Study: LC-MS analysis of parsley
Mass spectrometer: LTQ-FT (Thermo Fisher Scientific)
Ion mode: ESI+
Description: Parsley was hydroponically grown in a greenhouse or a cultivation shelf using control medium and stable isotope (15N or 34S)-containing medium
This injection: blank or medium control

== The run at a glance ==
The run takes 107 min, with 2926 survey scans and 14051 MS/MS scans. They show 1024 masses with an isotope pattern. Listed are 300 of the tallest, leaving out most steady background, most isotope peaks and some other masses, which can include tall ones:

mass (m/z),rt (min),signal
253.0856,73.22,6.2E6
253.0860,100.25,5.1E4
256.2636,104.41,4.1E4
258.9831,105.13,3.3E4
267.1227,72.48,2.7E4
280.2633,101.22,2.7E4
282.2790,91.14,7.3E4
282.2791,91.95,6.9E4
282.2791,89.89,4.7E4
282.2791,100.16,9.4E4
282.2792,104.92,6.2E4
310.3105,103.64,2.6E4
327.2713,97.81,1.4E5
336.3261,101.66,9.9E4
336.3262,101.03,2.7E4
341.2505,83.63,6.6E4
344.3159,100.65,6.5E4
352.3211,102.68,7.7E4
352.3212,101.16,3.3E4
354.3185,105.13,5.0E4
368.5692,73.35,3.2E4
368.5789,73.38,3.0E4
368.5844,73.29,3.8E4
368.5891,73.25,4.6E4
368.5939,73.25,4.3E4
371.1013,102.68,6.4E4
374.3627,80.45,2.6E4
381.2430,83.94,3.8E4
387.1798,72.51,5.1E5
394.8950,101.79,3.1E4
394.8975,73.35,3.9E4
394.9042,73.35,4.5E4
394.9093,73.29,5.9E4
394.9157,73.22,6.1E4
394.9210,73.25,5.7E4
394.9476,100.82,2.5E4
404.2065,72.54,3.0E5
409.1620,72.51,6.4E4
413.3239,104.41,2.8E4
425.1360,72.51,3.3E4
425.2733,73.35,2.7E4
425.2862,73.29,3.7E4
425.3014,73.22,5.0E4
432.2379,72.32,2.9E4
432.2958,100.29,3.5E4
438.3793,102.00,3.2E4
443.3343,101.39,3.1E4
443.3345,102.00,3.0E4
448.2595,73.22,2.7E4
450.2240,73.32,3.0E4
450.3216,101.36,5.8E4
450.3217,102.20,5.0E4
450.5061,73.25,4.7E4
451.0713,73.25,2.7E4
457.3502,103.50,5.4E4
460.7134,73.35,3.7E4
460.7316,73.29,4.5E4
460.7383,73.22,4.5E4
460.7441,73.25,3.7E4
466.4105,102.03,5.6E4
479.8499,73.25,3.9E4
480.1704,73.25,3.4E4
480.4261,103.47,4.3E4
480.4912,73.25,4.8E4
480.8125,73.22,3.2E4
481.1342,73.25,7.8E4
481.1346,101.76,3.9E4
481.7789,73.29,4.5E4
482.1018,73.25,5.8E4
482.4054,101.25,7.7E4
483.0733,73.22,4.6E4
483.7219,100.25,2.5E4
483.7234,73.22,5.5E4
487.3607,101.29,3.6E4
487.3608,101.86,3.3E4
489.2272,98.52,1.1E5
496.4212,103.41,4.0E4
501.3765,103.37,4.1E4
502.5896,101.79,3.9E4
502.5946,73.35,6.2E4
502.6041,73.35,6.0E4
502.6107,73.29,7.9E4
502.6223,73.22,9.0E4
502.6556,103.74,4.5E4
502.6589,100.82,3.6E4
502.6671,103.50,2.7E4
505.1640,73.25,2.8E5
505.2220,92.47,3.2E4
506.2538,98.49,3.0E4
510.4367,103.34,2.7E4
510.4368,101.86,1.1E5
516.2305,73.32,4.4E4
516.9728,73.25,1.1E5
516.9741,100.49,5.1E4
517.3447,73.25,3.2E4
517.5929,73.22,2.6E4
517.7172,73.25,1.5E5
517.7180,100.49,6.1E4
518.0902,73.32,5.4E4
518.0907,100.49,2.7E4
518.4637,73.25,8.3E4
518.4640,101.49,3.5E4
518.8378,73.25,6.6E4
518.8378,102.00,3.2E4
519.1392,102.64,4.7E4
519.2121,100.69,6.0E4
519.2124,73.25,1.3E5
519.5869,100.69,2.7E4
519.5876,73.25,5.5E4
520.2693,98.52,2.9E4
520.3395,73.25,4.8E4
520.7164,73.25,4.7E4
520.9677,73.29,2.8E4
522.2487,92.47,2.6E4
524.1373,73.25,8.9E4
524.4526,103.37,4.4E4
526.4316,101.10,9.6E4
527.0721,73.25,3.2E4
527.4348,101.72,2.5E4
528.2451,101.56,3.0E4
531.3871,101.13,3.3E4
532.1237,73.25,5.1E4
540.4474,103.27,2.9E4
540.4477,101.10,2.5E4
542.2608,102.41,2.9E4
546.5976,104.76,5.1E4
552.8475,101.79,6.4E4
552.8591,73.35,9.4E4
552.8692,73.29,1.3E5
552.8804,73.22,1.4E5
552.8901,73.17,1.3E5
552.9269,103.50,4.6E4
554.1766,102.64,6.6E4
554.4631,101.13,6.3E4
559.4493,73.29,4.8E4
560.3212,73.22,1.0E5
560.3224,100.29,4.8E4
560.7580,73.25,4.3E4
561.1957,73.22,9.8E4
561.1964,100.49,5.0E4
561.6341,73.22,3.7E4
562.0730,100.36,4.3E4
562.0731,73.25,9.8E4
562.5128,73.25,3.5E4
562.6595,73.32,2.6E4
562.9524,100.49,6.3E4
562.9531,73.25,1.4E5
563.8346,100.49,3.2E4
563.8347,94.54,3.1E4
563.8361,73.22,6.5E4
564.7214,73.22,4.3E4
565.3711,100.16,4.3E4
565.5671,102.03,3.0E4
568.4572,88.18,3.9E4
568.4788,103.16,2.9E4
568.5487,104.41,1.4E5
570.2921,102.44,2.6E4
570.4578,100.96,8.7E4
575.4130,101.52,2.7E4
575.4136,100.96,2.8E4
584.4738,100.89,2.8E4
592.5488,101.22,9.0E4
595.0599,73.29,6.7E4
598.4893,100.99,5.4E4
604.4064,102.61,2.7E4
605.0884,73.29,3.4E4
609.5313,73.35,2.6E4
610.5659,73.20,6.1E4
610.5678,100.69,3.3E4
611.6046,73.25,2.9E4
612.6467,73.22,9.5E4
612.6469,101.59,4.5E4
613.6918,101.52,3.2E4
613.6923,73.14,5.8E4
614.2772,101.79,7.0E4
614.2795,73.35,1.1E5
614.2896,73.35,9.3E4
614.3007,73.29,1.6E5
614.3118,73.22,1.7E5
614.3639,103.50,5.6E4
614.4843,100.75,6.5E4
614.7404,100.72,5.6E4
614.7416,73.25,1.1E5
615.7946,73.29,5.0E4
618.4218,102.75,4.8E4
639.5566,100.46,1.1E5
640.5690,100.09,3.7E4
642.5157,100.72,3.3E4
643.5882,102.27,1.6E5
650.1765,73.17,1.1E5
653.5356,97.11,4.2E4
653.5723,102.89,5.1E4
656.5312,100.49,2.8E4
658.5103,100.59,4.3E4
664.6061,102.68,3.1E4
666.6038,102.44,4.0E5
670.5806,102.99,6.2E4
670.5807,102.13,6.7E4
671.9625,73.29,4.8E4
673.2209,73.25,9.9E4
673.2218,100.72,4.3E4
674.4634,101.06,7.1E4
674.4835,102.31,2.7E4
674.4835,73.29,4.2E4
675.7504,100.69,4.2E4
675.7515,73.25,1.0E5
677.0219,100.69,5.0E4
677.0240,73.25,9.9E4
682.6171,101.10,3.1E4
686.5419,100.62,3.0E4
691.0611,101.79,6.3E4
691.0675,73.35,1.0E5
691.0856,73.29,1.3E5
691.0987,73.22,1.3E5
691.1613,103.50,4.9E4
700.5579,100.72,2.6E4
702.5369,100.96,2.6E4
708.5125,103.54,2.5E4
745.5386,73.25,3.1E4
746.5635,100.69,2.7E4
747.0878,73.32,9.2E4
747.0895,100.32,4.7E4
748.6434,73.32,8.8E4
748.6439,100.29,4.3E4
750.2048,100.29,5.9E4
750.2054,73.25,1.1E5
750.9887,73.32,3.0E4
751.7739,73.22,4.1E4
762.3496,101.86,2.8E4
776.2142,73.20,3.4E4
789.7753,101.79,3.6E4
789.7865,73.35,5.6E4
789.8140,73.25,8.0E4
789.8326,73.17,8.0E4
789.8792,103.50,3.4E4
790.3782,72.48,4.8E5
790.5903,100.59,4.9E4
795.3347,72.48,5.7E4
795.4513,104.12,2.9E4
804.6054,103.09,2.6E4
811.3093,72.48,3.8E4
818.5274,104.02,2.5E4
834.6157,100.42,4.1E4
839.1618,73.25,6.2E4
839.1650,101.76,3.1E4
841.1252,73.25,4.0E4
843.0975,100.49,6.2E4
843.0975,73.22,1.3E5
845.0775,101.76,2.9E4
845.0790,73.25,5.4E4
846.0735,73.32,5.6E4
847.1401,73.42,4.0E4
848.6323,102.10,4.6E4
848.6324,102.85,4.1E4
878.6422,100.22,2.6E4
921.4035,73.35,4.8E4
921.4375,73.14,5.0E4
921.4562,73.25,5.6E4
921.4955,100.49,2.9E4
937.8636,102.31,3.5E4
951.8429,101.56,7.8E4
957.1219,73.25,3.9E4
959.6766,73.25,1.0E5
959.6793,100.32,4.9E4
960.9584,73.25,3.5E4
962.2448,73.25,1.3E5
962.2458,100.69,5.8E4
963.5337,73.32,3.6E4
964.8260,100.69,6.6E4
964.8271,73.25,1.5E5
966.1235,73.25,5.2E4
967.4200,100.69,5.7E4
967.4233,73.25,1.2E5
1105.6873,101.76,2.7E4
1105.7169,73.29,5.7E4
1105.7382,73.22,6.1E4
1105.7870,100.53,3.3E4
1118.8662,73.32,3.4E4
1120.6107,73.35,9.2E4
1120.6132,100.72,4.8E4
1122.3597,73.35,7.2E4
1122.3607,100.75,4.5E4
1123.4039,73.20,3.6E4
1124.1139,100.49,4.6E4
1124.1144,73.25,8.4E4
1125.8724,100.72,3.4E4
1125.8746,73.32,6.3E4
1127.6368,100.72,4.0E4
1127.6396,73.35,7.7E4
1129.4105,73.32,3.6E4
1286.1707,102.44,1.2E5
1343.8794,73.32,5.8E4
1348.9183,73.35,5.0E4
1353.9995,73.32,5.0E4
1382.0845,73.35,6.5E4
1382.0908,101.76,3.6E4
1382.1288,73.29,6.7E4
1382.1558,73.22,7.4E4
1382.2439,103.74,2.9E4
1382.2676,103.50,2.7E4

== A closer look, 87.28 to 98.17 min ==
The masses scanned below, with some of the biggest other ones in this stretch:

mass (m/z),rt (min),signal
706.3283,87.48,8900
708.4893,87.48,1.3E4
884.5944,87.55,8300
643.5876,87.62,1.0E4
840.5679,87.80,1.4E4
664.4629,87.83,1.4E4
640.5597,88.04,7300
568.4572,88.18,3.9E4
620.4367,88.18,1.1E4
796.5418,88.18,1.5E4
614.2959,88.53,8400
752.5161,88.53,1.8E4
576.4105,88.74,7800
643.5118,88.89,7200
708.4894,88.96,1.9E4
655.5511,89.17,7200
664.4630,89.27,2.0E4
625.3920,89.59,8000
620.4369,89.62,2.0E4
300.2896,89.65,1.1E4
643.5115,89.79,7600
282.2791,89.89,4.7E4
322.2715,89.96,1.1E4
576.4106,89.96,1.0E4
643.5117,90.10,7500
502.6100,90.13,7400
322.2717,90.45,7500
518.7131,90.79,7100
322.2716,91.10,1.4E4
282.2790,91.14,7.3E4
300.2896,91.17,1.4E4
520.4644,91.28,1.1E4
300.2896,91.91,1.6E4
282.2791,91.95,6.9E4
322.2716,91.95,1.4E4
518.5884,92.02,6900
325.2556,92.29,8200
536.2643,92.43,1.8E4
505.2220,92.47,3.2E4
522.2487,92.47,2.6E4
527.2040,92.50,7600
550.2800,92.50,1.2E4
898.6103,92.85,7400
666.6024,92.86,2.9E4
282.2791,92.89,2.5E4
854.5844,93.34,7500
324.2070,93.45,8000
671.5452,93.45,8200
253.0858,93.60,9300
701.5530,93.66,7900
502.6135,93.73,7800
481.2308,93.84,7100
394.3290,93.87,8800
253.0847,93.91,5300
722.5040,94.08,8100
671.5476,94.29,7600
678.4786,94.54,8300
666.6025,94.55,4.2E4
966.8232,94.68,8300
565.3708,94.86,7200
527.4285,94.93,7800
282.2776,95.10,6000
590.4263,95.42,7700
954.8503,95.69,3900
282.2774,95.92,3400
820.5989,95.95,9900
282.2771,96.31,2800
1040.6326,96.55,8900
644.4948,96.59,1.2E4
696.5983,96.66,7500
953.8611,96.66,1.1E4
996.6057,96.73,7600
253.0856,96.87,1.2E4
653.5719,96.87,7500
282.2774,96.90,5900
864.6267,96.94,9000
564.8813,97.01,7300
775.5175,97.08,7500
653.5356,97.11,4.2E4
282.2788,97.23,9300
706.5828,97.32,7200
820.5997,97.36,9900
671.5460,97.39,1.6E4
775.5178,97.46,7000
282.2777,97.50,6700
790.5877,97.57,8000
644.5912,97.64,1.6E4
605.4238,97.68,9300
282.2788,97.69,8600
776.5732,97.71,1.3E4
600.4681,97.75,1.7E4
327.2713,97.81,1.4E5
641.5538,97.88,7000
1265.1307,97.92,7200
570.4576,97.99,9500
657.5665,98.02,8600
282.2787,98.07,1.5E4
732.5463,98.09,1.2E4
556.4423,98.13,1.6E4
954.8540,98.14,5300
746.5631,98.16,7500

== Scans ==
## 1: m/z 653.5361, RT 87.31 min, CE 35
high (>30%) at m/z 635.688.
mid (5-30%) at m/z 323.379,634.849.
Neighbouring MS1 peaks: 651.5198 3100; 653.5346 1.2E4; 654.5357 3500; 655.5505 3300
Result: Likely inorganic or metal-containing ion. Confidence 0.65.

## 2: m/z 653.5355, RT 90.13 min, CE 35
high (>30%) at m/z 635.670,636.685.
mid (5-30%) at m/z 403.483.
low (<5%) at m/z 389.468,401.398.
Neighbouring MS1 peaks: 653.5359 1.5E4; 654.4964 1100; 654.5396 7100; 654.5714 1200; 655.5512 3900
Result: Likely inorganic or metal-containing ion. This scan alone may not settle the call. Confidence 0.78.

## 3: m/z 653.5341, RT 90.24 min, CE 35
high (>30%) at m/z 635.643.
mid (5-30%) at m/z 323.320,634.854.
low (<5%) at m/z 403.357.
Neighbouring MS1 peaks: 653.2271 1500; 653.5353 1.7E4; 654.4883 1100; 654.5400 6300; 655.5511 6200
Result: Likely inorganic or metal-containing ion. This scan alone may not settle the call. Confidence 0.78.

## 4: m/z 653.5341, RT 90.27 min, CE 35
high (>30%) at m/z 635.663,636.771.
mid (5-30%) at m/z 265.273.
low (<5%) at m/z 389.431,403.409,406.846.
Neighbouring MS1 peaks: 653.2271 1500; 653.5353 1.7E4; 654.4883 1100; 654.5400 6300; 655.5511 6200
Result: Likely inorganic or metal-containing ion. This scan alone may not settle the call. Confidence 0.78.

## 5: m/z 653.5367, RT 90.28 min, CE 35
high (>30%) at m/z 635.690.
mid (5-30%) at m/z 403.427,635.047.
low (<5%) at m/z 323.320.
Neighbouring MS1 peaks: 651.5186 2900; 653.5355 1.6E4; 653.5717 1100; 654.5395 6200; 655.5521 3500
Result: Likely inorganic or metal-containing ion. This scan alone may not settle the call. Confidence 0.78.

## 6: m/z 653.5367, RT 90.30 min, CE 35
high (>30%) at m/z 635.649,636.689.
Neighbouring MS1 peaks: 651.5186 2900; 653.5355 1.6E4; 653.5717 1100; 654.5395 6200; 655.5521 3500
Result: Likely inorganic or metal-containing ion. Confidence 0.80.

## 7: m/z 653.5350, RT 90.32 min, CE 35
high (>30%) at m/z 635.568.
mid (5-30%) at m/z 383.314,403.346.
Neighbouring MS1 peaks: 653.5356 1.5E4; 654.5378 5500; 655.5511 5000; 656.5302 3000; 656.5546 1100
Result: Likely inorganic or metal-containing ion. This scan alone may not settle the call. Confidence 0.78.

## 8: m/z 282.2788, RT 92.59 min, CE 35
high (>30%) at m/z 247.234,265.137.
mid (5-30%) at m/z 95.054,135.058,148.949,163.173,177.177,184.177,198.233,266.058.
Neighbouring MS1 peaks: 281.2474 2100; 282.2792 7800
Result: Best ion formula, uncertain: C18H36NO+. Some main peaks are unassigned, so the spectrum may be mixed.

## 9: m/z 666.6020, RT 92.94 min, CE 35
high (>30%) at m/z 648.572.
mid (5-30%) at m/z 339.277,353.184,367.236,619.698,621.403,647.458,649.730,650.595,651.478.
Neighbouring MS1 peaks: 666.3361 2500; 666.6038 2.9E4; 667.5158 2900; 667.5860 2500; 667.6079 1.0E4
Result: Best ion formula, uncertain: C41H80NO5+.

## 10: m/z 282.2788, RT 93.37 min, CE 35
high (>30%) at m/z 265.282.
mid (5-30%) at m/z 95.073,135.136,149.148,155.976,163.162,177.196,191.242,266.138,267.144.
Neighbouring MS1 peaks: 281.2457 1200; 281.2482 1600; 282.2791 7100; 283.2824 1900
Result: Best ion formula, uncertain: C18H36NO+. Some main peaks are unassigned, so the spectrum may be mixed.

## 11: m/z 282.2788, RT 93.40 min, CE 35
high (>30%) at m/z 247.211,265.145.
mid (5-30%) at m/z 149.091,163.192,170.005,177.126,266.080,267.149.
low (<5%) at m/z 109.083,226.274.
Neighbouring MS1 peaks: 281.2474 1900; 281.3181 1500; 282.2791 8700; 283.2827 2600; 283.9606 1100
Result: Best ion formula, uncertain: C18H36NO+. Some main peaks are unassigned, so the spectrum may be mixed.

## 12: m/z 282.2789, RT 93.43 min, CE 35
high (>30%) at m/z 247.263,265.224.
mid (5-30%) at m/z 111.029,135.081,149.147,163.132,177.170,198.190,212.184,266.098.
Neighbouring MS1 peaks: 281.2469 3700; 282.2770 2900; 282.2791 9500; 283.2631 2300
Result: Best ion formula, uncertain: C18H36NO+. Some main peaks are unassigned, so the spectrum may be mixed.

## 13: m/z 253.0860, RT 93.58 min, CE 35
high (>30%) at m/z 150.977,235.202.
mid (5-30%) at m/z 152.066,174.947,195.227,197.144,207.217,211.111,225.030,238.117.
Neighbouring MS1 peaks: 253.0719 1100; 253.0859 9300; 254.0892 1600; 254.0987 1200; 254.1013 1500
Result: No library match. Formula: undetermined.

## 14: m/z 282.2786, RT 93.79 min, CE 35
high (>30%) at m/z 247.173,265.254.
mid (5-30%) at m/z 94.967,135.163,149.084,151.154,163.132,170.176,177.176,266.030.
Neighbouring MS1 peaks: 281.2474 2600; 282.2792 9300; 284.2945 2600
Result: Best ion formula, uncertain: C18H36NO+.

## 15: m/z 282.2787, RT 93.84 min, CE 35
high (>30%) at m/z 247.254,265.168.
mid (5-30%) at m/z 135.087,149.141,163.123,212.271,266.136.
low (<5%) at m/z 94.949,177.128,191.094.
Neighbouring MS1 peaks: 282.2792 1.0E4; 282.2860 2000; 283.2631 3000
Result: Best ion formula, uncertain: C18H36NO+. This scan alone may not settle the call. Some main peaks are unassigned, so the spectrum may be mixed.

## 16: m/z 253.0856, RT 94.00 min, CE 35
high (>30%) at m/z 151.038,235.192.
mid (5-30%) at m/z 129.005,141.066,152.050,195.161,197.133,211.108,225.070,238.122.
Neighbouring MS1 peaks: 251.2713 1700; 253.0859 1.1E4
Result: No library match. Formula: undetermined.

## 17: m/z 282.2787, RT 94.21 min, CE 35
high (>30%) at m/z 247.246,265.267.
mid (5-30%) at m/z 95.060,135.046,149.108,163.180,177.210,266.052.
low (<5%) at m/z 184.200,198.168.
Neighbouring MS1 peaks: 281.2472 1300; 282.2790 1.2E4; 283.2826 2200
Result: Best ion formula, uncertain: C18H36NO+. This scan alone may not settle the call. Some main peaks are unassigned, so the spectrum may be mixed.

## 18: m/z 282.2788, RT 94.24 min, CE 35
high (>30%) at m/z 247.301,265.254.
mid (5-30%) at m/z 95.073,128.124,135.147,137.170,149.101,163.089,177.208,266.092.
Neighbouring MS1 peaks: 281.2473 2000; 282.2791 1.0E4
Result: Best ion formula, uncertain: C18H36NO+.

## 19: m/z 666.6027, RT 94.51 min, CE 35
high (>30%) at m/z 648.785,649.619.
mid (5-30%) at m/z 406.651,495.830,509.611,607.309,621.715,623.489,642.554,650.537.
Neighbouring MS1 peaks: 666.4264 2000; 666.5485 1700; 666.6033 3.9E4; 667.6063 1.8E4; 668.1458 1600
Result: Best ion formula, uncertain: C41H80NO5+. Some main peaks are unassigned, so the spectrum may be mixed.

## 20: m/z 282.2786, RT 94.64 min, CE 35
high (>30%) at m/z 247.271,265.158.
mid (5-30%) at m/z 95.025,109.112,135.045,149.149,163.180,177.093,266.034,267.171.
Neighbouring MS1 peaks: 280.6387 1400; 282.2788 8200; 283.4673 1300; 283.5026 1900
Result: Best ion formula, uncertain: C18H36NO+. Some main peaks are unassigned, so the spectrum may be mixed.

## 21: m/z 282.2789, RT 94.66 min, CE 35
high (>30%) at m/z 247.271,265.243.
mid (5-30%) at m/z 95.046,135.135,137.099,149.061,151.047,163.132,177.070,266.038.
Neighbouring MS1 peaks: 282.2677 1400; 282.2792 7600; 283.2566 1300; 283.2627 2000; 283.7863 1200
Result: Best ion formula, uncertain: C18H36NO+. Some main peaks are unassigned, so the spectrum may be mixed.

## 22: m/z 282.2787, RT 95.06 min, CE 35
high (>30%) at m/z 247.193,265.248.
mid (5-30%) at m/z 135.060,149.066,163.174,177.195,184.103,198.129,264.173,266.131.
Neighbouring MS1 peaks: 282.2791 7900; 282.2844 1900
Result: Best ion formula, uncertain: C18H36NO+. Some main peaks are unassigned, so the spectrum may be mixed.

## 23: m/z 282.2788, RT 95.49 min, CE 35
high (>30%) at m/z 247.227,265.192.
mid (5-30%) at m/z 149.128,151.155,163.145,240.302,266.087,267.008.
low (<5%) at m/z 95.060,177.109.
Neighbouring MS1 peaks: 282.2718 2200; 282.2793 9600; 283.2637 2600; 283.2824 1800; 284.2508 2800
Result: Best ion formula, uncertain: C18H36NO+. Some main peaks are unassigned, so the spectrum may be mixed.

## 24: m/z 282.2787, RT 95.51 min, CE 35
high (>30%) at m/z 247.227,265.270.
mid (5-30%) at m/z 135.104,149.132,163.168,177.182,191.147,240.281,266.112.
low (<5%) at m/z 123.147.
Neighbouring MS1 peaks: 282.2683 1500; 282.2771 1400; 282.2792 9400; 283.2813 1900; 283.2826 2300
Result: Best ion formula, uncertain: C18H36NO+. Some main peaks are unassigned, so the spectrum may be mixed.

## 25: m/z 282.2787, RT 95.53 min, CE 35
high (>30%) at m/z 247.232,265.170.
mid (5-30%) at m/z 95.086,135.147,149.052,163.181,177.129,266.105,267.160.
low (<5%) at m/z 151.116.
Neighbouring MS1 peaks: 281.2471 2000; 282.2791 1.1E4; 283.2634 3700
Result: Best ion formula, uncertain: C18H36NO+. This spectrum alone may not be enough to confirm it. Some main peaks are unassigned, so the spectrum may be mixed.

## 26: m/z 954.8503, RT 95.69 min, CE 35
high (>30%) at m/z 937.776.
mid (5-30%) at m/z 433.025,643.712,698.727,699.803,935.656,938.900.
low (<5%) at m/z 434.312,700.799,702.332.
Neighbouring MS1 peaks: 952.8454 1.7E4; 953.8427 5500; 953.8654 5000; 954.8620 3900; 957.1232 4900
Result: Best ion formula, uncertain: C61H112NO6+. Some main peaks are unassigned, so the spectrum may be mixed.

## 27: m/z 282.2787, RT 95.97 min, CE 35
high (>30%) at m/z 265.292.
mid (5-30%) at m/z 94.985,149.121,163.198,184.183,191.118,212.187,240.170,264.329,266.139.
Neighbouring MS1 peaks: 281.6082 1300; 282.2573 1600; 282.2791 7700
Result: Best ion formula, uncertain: C18H36NO+. Some main peaks are unassigned, so the spectrum may be mixed.

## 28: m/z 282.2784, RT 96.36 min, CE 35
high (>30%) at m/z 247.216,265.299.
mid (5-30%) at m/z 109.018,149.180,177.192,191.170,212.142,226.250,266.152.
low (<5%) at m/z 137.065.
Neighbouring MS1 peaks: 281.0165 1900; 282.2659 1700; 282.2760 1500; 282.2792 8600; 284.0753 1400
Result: Best ion formula, uncertain: C18H36NO+. Some main peaks are unassigned, so the spectrum may be mixed.

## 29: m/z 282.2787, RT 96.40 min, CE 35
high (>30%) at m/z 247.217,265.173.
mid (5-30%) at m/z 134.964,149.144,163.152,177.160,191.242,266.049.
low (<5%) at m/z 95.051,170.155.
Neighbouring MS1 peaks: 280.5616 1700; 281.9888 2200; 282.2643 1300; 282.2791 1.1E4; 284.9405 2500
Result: Best ion formula, uncertain: C18H36NO+. Some main peaks are unassigned, so the spectrum may be mixed.

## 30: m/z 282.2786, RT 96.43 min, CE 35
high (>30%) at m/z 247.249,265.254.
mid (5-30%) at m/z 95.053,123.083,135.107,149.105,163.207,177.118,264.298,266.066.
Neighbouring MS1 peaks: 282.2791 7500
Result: Best ion formula, uncertain: C18H36NO+. Some main peaks are unassigned, so the spectrum may be mixed.

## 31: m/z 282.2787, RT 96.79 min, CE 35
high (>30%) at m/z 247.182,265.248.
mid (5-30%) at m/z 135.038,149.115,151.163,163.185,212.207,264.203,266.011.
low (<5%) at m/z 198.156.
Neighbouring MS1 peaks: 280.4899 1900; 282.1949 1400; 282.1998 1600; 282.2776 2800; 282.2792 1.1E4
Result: Best ion formula, uncertain: C18H36NO+. Some main peaks are unassigned, so the spectrum may be mixed.

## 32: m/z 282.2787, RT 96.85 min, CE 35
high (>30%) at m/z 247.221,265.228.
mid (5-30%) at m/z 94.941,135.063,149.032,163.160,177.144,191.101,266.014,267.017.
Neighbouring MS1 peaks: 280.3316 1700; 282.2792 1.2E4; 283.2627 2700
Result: Best ion formula, uncertain: C18H36NO+. Some main peaks are unassigned, so the spectrum may be mixed.

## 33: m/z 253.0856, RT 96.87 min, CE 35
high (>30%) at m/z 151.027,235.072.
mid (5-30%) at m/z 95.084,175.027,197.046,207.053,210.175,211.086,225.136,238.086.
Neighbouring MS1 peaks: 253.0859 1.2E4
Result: Best ion formula, uncertain: C16H13O3+. Some main peaks are unassigned, so the spectrum may be mixed.

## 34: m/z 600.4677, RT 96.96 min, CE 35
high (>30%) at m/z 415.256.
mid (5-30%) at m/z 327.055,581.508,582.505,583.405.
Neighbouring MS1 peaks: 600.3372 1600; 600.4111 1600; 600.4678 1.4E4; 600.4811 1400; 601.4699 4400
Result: Best ion formula, uncertain: C30H66NO10+.

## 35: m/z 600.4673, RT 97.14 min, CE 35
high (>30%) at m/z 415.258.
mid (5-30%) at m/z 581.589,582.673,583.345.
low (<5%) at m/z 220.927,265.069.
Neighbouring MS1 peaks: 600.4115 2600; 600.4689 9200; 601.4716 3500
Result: Best ion formula, uncertain: C30H66NO10+. Some main peaks are unassigned, so the spectrum may be mixed.

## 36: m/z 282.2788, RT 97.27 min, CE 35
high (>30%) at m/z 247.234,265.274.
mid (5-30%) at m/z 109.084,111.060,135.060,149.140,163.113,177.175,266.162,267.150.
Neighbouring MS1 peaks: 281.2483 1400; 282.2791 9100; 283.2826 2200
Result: Best ion formula, uncertain: C18H36NO+. Some main peaks are unassigned, so the spectrum may be mixed.

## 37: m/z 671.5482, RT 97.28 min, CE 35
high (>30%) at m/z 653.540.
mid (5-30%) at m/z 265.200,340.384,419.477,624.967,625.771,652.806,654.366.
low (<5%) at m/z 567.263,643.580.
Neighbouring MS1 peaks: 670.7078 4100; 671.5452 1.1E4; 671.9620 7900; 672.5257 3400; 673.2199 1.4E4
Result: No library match. Ranked ion formulas (unconfirmed): C38H76N2O5P+, score 0.12. Mass differences fit H2O to 653.540.

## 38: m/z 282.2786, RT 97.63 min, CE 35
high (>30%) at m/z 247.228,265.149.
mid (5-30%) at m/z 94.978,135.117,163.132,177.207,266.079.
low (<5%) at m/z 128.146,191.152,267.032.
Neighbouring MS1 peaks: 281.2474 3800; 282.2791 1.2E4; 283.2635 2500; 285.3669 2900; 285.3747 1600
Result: Best ion formula, uncertain: C18H36NO+. This scan alone may not settle the call. Some main peaks are unassigned, so the spectrum may be mixed.

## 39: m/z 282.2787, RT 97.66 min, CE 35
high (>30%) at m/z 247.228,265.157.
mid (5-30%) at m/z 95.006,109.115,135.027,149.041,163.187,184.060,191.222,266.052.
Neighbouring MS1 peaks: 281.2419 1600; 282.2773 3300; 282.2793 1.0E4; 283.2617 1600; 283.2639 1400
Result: Best ion formula, uncertain: C18H36NO+. Some main peaks are unassigned, so the spectrum may be mixed.

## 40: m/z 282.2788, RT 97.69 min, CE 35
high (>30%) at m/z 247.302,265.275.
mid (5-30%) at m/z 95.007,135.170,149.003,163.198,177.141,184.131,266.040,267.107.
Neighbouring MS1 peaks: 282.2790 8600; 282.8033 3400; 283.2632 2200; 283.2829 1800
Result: Best ion formula, uncertain: C18H36NO+. Some main peaks are unassigned, so the spectrum may be mixed.

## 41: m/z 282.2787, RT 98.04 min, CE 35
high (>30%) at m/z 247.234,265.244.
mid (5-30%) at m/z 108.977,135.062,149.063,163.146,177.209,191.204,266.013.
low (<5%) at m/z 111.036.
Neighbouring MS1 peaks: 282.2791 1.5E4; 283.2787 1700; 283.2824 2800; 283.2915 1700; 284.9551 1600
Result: Best ion formula, uncertain: C18H36NO+. Some main peaks are unassigned, so the spectrum may be mixed.

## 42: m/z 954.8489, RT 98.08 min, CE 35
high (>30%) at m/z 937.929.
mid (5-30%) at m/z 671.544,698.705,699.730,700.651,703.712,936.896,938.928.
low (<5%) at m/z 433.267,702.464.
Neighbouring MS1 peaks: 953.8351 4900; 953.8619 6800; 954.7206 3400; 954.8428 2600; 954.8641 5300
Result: Best ion formula, uncertain: C61H112NO6+. Some main peaks are unassigned, so the spectrum may be mixed. The spectrum may be mixed.

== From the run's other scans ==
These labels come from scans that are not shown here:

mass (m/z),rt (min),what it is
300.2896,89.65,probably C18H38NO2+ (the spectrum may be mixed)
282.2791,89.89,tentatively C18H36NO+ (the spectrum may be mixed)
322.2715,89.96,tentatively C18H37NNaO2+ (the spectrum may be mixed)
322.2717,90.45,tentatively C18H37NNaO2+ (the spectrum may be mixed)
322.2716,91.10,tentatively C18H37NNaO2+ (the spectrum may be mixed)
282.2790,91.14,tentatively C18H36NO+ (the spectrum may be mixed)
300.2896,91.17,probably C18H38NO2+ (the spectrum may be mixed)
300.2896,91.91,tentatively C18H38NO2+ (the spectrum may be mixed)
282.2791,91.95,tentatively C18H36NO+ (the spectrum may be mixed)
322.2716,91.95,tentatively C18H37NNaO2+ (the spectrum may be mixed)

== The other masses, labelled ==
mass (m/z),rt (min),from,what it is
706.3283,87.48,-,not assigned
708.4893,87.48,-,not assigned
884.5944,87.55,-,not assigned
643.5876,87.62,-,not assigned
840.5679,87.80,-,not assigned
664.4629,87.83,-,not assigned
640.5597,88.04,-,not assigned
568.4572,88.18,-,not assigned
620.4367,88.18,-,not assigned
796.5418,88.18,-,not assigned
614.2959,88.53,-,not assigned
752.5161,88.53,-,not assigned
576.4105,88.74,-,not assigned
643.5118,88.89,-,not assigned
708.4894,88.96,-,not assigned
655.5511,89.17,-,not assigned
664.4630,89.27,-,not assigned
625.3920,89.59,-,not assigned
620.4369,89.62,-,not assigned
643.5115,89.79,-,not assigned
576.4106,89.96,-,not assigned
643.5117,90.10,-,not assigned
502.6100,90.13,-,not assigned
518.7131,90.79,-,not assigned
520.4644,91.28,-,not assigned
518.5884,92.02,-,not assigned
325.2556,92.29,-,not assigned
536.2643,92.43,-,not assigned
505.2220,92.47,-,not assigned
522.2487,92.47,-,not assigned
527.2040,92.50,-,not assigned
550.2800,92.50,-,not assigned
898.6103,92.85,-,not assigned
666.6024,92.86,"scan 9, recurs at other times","tentatively C41H80NO5+ (perhaps background, or a peak's tail)"
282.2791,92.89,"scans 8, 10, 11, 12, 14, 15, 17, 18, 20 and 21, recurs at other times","tentatively C18H36NO+ (the spectrum may be mixed) (perhaps background, or a peak's tail)"
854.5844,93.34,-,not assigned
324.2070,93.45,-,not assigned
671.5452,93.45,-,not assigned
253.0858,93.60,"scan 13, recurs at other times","not assigned (perhaps background, or a peak's tail)"
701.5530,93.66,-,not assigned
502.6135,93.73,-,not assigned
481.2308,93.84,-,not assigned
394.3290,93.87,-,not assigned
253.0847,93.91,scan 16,not assigned
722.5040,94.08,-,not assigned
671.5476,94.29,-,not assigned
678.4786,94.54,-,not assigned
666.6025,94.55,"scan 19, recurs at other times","tentatively C41H80NO5+ (the spectrum may be mixed) (perhaps background, or a peak's tail)"
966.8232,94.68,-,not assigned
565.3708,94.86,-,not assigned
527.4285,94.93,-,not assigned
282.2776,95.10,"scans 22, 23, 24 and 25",tentatively C18H36NO+ (the spectrum may be mixed)
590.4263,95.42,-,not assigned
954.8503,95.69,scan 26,tentatively C61H112NO6+ (the spectrum may be mixed)
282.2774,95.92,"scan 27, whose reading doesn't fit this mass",not assigned
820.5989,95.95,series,"likely a PEG-type polymer or detergent, in a series with steps of C2H4O"
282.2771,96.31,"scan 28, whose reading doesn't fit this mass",not assigned
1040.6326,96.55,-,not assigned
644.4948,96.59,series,"likely a PEG-type polymer or detergent, in a series with steps of C2H4O"
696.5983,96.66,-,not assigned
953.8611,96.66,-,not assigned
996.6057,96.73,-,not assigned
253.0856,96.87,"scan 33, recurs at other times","tentatively C16H13O3+ (the spectrum may be mixed) (perhaps background, or a peak's tail)"
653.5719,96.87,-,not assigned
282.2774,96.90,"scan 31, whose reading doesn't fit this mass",not assigned
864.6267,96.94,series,"likely a PEG-type polymer or detergent, in a series with steps of C2H4O"
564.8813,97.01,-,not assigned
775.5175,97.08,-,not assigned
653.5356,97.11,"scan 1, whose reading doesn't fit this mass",not assigned
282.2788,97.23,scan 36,tentatively C18H36NO+ (the spectrum may be mixed)
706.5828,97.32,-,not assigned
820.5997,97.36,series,"likely a PEG-type polymer or detergent, in a series with steps of C2H4O"
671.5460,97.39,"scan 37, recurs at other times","not assigned (perhaps background, or a peak's tail)"
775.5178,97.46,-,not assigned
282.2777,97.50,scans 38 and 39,tentatively C18H36NO+ (the spectrum may be mixed)
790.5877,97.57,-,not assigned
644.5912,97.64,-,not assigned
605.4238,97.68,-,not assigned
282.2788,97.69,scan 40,tentatively C18H36NO+ (the spectrum may be mixed)
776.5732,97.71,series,"likely a PEG-type polymer or detergent, in a series with steps of C2H4O"
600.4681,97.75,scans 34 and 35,"tentatively C30H66NO10+, in a PEG-type series, so probably a contaminant"
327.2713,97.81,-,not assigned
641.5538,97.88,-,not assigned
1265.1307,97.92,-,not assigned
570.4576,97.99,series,"likely a PEG-type polymer or detergent, in a series with steps of C2H4O"
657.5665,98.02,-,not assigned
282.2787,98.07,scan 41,tentatively C18H36NO+ (the spectrum may be mixed)
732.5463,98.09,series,"likely a PEG-type polymer or detergent, in a series with steps of C2H4O"
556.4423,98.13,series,"likely a PEG-type polymer or detergent, in a series with steps of C2H4O"
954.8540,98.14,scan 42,tentatively C61H112NO6+ (the spectrum may be mixed)
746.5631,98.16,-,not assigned